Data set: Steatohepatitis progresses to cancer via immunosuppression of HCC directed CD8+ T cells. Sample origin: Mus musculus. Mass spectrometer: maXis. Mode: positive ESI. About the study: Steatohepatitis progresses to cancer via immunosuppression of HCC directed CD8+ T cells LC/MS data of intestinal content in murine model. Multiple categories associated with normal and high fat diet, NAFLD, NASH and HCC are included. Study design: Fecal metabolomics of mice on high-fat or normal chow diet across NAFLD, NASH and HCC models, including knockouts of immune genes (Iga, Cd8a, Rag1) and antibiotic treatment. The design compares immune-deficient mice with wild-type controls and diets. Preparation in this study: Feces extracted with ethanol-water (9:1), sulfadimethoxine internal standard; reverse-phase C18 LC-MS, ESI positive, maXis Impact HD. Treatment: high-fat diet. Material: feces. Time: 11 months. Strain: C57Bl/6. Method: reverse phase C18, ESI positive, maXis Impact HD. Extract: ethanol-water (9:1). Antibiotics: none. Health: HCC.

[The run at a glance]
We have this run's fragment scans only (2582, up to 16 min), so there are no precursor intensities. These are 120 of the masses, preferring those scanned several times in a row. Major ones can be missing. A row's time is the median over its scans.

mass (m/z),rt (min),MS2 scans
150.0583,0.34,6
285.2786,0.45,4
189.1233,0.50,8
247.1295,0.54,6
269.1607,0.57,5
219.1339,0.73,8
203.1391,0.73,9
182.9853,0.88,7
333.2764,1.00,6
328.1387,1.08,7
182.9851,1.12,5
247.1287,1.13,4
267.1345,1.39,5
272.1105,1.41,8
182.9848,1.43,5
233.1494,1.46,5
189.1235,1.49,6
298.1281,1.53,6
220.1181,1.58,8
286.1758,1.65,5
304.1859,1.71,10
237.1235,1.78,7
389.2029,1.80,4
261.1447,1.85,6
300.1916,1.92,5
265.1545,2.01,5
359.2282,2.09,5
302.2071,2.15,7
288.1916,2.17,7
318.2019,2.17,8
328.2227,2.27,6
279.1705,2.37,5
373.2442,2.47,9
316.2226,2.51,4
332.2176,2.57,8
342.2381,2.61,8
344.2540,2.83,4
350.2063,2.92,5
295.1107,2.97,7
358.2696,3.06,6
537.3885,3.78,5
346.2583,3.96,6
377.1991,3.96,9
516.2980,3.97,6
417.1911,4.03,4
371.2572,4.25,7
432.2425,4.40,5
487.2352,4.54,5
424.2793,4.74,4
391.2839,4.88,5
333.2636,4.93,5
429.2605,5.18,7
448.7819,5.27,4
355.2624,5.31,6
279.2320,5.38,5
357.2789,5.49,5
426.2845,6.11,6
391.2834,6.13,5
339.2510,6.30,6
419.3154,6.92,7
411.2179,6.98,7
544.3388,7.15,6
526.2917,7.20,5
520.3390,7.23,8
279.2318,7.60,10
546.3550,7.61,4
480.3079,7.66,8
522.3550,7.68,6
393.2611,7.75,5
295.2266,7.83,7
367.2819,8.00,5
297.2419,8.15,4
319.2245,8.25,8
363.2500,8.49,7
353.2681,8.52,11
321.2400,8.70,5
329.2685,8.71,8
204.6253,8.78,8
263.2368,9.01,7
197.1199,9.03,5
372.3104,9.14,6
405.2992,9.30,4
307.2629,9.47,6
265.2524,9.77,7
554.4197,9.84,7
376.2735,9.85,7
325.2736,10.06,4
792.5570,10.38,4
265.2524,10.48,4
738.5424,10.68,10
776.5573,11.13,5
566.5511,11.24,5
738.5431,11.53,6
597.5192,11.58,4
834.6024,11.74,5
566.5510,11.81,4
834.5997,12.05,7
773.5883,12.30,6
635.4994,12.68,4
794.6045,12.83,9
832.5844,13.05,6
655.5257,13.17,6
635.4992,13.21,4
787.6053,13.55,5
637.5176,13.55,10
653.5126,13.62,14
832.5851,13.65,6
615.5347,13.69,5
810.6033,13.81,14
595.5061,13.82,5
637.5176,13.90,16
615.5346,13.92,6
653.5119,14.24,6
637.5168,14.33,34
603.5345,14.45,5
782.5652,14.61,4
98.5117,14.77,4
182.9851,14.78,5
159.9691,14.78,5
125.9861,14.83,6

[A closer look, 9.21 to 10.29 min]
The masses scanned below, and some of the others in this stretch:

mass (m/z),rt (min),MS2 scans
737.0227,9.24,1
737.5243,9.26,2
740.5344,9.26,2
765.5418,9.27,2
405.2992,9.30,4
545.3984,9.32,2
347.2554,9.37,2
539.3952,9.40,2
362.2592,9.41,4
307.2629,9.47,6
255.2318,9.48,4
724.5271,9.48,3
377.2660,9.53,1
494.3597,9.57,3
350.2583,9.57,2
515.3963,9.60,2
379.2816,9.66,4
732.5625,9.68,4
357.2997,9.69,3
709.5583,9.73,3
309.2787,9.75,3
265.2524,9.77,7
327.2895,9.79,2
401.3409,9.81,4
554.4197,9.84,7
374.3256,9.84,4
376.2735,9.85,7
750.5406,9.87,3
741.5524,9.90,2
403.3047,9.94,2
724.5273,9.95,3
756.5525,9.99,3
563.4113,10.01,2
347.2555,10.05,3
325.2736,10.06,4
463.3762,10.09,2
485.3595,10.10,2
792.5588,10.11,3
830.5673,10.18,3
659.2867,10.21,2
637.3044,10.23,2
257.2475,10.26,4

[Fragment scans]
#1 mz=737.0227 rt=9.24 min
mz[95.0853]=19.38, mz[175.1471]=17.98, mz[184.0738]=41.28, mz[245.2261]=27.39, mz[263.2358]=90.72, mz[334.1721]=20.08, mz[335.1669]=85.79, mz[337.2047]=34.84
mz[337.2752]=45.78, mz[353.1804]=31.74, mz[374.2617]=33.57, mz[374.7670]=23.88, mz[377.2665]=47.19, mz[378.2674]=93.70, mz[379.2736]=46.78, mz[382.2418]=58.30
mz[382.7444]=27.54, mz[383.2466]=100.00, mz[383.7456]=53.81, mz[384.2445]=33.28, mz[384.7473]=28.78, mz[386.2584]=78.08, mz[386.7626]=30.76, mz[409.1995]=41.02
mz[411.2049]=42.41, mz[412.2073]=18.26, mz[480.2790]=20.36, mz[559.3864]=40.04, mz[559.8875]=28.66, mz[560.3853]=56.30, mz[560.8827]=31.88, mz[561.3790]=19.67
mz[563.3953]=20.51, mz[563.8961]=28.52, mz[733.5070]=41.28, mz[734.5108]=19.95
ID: Small ions: 95.0853 C7H11+.

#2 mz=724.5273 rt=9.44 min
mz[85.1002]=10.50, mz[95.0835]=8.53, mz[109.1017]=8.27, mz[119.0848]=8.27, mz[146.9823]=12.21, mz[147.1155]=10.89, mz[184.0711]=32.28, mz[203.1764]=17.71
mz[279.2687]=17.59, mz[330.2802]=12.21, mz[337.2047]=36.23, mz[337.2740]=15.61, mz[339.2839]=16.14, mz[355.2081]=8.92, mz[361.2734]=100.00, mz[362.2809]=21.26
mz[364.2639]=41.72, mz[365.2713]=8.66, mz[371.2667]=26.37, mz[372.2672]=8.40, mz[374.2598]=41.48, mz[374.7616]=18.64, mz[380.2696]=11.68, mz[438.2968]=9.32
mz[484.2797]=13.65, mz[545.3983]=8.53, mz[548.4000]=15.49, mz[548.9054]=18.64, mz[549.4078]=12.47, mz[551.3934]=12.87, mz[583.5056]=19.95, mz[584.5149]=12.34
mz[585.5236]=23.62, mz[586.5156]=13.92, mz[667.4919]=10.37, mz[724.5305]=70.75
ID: The ion is C41H75NO7P+. Class: Glycerophospholipids.

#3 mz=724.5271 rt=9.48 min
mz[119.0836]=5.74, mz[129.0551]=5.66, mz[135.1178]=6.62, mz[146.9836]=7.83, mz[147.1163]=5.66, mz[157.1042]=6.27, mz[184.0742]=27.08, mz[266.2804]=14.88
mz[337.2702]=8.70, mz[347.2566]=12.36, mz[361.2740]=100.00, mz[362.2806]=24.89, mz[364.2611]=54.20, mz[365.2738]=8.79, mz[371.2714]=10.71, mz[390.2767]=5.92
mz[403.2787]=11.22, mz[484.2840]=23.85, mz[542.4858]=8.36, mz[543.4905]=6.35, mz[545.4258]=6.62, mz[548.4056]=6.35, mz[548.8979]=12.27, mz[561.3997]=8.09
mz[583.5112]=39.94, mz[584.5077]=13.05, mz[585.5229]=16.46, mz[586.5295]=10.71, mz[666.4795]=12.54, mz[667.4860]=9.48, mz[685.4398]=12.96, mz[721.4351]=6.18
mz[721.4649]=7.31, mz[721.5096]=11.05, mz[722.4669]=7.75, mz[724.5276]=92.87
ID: The ion is C41H75NO7P+.

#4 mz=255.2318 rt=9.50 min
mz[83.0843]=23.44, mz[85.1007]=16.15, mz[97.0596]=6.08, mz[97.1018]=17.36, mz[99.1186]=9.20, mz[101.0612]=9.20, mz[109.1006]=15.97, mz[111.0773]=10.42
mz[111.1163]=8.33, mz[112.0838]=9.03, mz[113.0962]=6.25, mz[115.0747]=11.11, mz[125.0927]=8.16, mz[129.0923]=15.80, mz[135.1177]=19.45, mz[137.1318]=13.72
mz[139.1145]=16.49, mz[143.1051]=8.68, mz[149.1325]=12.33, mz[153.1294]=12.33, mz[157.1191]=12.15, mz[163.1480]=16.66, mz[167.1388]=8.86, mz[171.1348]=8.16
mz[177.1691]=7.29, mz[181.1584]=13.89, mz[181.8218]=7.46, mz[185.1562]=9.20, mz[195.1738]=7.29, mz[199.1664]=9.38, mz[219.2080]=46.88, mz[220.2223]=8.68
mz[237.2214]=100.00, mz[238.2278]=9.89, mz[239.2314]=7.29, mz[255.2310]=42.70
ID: The ion is C16H31O2+.

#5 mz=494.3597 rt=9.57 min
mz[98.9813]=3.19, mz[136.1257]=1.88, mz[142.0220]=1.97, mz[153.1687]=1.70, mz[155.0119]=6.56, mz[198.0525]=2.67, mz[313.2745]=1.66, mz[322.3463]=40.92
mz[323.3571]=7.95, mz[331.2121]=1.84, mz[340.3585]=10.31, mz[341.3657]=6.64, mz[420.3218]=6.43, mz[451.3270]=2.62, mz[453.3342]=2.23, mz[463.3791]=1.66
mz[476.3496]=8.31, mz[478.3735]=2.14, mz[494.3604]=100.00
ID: C25H52NO6P, [M+H]+: LPE O-20:1 or an isomer (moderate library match).

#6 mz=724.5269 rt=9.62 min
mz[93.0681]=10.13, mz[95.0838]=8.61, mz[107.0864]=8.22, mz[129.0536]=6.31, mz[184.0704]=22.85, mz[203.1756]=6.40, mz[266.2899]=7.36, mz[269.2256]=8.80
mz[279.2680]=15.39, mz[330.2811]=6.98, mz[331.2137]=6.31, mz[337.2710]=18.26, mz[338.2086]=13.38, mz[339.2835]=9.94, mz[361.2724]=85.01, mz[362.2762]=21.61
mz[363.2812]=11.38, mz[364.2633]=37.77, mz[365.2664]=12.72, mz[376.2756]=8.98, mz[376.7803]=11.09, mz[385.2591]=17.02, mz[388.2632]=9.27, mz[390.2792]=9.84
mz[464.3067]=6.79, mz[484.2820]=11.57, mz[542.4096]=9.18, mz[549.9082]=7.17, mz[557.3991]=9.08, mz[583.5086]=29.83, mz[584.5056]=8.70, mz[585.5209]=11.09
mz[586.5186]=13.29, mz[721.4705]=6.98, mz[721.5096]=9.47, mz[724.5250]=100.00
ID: The ion is C41H75NO7P+. Class: Glycerophospholipids.

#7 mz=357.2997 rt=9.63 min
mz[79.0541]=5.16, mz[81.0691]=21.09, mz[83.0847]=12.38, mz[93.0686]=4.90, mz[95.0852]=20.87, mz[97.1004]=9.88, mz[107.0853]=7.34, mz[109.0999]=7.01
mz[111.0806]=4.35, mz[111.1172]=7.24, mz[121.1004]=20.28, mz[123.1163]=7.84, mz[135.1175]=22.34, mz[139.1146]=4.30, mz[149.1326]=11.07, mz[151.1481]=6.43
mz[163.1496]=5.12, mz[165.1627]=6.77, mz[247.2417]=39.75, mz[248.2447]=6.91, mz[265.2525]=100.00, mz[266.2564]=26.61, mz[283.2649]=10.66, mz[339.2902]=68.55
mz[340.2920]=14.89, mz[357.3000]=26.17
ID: Lipid MG 18:1 (C21H40O4, [M+H]+), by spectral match.

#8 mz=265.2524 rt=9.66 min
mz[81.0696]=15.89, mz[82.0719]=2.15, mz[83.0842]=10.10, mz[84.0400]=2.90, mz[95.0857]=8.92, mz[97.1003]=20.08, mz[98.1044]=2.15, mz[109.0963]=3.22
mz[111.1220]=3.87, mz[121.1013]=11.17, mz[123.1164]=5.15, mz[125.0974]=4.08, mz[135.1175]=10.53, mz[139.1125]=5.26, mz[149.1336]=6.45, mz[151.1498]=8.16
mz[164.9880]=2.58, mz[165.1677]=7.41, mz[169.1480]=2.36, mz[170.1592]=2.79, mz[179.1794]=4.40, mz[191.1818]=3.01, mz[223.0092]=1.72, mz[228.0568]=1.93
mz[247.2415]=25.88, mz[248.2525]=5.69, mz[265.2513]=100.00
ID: The ion is C18H33O+.

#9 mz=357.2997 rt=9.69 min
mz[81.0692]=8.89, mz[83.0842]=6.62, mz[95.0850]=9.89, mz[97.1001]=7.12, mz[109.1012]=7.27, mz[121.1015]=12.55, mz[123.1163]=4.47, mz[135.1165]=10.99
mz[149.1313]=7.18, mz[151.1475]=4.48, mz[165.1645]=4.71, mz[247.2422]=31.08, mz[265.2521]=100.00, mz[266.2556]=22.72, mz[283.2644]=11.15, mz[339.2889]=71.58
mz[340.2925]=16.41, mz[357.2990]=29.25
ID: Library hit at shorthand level: MG 18:1 | C21H40O4 | [M+H]+. Class: monoacylglycerol.

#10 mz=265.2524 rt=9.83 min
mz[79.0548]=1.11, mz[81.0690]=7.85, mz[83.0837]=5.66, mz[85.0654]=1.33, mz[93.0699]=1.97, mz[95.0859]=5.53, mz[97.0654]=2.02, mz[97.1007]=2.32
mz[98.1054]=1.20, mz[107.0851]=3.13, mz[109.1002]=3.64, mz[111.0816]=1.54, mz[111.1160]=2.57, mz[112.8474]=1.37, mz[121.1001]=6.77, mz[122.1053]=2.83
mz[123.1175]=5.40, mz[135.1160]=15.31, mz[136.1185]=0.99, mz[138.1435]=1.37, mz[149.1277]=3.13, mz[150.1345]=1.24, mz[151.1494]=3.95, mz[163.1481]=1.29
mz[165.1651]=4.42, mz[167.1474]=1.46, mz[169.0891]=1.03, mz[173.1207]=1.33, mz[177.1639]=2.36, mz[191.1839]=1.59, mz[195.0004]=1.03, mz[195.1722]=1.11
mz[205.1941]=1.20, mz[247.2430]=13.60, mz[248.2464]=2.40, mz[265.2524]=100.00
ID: The ion is C18H33O+.

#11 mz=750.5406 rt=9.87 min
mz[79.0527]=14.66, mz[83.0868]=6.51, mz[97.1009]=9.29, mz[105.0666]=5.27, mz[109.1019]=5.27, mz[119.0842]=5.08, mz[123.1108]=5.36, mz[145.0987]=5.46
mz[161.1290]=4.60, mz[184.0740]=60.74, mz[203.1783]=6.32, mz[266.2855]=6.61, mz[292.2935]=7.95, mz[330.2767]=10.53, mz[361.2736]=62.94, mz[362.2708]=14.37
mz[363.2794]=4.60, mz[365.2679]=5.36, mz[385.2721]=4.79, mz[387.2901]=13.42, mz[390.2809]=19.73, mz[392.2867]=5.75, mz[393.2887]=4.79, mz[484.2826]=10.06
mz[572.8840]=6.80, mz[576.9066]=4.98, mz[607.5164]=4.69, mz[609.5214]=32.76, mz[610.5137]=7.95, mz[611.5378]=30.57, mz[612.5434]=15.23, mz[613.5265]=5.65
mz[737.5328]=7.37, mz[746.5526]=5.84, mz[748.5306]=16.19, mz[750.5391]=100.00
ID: The ion is C43H77NO7P+. Class: Glycerophospholipids.

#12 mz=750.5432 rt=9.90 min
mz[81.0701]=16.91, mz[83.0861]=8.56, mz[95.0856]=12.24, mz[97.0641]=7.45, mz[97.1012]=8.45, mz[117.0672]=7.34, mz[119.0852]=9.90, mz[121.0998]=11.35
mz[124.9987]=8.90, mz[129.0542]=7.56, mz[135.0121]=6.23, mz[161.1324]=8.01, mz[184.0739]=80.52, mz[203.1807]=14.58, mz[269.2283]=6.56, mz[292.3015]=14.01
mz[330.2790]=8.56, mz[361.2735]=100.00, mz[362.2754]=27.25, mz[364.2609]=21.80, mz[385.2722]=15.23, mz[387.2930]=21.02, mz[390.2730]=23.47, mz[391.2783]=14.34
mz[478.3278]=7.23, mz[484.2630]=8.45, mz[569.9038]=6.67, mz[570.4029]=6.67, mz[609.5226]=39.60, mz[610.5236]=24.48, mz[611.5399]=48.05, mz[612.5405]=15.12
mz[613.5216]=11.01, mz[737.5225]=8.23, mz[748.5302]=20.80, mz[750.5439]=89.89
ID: The ion is C43H77NO7P+. Class: Glycerophospholipids.

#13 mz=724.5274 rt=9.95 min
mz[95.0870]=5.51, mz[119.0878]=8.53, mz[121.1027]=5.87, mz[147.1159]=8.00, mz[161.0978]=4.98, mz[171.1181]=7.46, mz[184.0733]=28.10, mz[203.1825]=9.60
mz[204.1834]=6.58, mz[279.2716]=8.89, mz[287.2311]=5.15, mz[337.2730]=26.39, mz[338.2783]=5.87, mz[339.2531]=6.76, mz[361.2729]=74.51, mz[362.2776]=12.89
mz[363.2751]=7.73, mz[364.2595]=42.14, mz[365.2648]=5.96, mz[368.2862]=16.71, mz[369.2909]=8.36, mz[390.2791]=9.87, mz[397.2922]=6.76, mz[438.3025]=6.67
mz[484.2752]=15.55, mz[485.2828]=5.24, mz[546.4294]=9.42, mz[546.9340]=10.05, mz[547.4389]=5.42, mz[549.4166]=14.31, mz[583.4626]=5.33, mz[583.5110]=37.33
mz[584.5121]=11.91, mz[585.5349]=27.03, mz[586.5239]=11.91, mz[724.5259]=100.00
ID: The ion is C41H75NO7P+. Class: Glycerophospholipids.

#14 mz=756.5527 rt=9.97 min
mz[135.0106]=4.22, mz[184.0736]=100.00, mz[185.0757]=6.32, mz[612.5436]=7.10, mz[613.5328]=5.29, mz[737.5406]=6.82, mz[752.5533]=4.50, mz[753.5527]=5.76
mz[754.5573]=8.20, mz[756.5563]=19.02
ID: Level 3: PC 34:3 | C42H78NO8P | [M+H]+. Only the total of carbons and double bonds is known.

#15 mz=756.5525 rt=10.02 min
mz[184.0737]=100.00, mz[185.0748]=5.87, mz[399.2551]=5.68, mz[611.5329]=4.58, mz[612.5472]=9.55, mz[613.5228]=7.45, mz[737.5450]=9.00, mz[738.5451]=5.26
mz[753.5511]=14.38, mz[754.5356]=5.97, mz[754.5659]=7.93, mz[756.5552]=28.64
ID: phosphatidylcholine; PC 34:3; C42H78NO8P; [M+H]+. Sum composition; the individual chains are not resolved.

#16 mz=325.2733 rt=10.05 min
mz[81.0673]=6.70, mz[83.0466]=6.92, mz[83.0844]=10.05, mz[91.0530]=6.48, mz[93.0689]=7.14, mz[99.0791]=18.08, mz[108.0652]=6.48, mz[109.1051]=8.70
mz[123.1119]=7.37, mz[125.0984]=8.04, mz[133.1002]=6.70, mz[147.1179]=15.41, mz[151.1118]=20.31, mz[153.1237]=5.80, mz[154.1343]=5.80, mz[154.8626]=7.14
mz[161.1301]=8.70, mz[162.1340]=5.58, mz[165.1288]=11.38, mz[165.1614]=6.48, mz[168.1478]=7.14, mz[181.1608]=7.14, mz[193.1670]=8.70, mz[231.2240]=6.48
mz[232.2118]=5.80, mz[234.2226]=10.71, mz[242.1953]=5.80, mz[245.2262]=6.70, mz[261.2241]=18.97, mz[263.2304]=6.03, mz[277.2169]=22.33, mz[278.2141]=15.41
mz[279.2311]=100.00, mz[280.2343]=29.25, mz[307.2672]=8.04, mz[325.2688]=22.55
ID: The ion is C20H37O3+.

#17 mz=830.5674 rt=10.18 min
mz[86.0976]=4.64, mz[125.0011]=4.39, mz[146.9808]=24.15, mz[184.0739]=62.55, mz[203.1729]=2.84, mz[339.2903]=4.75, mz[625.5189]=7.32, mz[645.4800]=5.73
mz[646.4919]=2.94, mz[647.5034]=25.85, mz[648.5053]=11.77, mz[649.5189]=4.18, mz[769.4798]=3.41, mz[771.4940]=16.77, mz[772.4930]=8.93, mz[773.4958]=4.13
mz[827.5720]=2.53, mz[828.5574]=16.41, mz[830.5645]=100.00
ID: The ion is C46H82NNaO8P+. Class: Glycerophospholipids.

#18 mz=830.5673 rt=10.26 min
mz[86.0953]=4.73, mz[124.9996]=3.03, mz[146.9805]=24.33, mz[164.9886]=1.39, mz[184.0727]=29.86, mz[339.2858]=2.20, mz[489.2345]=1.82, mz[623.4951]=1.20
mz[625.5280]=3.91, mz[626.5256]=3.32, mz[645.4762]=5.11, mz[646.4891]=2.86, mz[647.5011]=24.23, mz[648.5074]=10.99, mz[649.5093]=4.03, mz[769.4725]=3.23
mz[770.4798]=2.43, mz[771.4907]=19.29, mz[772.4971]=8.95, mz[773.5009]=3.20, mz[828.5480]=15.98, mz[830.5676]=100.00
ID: The ion is C46H82NNaO8P+. Class: Glycerophospholipids.

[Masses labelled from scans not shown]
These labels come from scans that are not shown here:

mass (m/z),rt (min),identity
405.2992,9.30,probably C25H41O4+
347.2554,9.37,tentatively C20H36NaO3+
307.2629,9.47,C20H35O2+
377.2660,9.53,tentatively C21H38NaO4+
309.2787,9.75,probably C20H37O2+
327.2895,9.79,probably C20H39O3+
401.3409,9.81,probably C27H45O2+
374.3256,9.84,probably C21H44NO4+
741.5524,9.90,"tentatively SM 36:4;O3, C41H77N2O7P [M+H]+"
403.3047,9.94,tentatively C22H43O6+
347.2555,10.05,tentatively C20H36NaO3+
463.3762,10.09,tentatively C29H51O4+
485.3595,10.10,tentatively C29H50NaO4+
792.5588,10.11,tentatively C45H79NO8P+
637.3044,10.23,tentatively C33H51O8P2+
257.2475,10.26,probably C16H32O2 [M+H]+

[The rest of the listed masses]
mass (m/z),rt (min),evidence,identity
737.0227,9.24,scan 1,no label
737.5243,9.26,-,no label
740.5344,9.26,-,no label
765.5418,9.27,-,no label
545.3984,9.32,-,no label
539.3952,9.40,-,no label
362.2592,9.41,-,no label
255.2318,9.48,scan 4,C16H31O2+
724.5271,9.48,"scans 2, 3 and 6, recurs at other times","C41H75NO7P+ (perhaps background, or a peak's tail)"
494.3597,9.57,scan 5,"tentatively LPE O-20:1 or an isomer, C25H52NO6P [M+H]+"
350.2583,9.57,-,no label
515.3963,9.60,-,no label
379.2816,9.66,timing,probably [M+Na]+ of the molecule that gives 357.2997 (putatively MG 18:1)
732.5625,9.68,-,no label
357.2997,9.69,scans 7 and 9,"putatively MG 18:1, C21H40O4 [M+H]+"
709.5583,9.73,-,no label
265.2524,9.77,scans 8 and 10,C18H33O+
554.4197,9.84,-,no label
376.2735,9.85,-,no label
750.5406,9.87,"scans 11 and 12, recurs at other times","C43H77NO7P+ (perhaps background, or a peak's tail)"
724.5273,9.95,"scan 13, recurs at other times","C41H75NO7P+ (perhaps background, or a peak's tail)"
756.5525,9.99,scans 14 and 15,"PC 34:3, C42H78NO8P [M+H]+"
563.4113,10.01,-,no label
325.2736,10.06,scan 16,C20H37O3+
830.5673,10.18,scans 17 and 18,C46H82NNaO8P+
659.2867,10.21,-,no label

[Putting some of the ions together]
- At 9.69 min, 2 masses probably come from one molecule, putatively MG 18:1 (C21H40O4): 357.2997 [M+H]+ and 379.2816 [M+Na]+.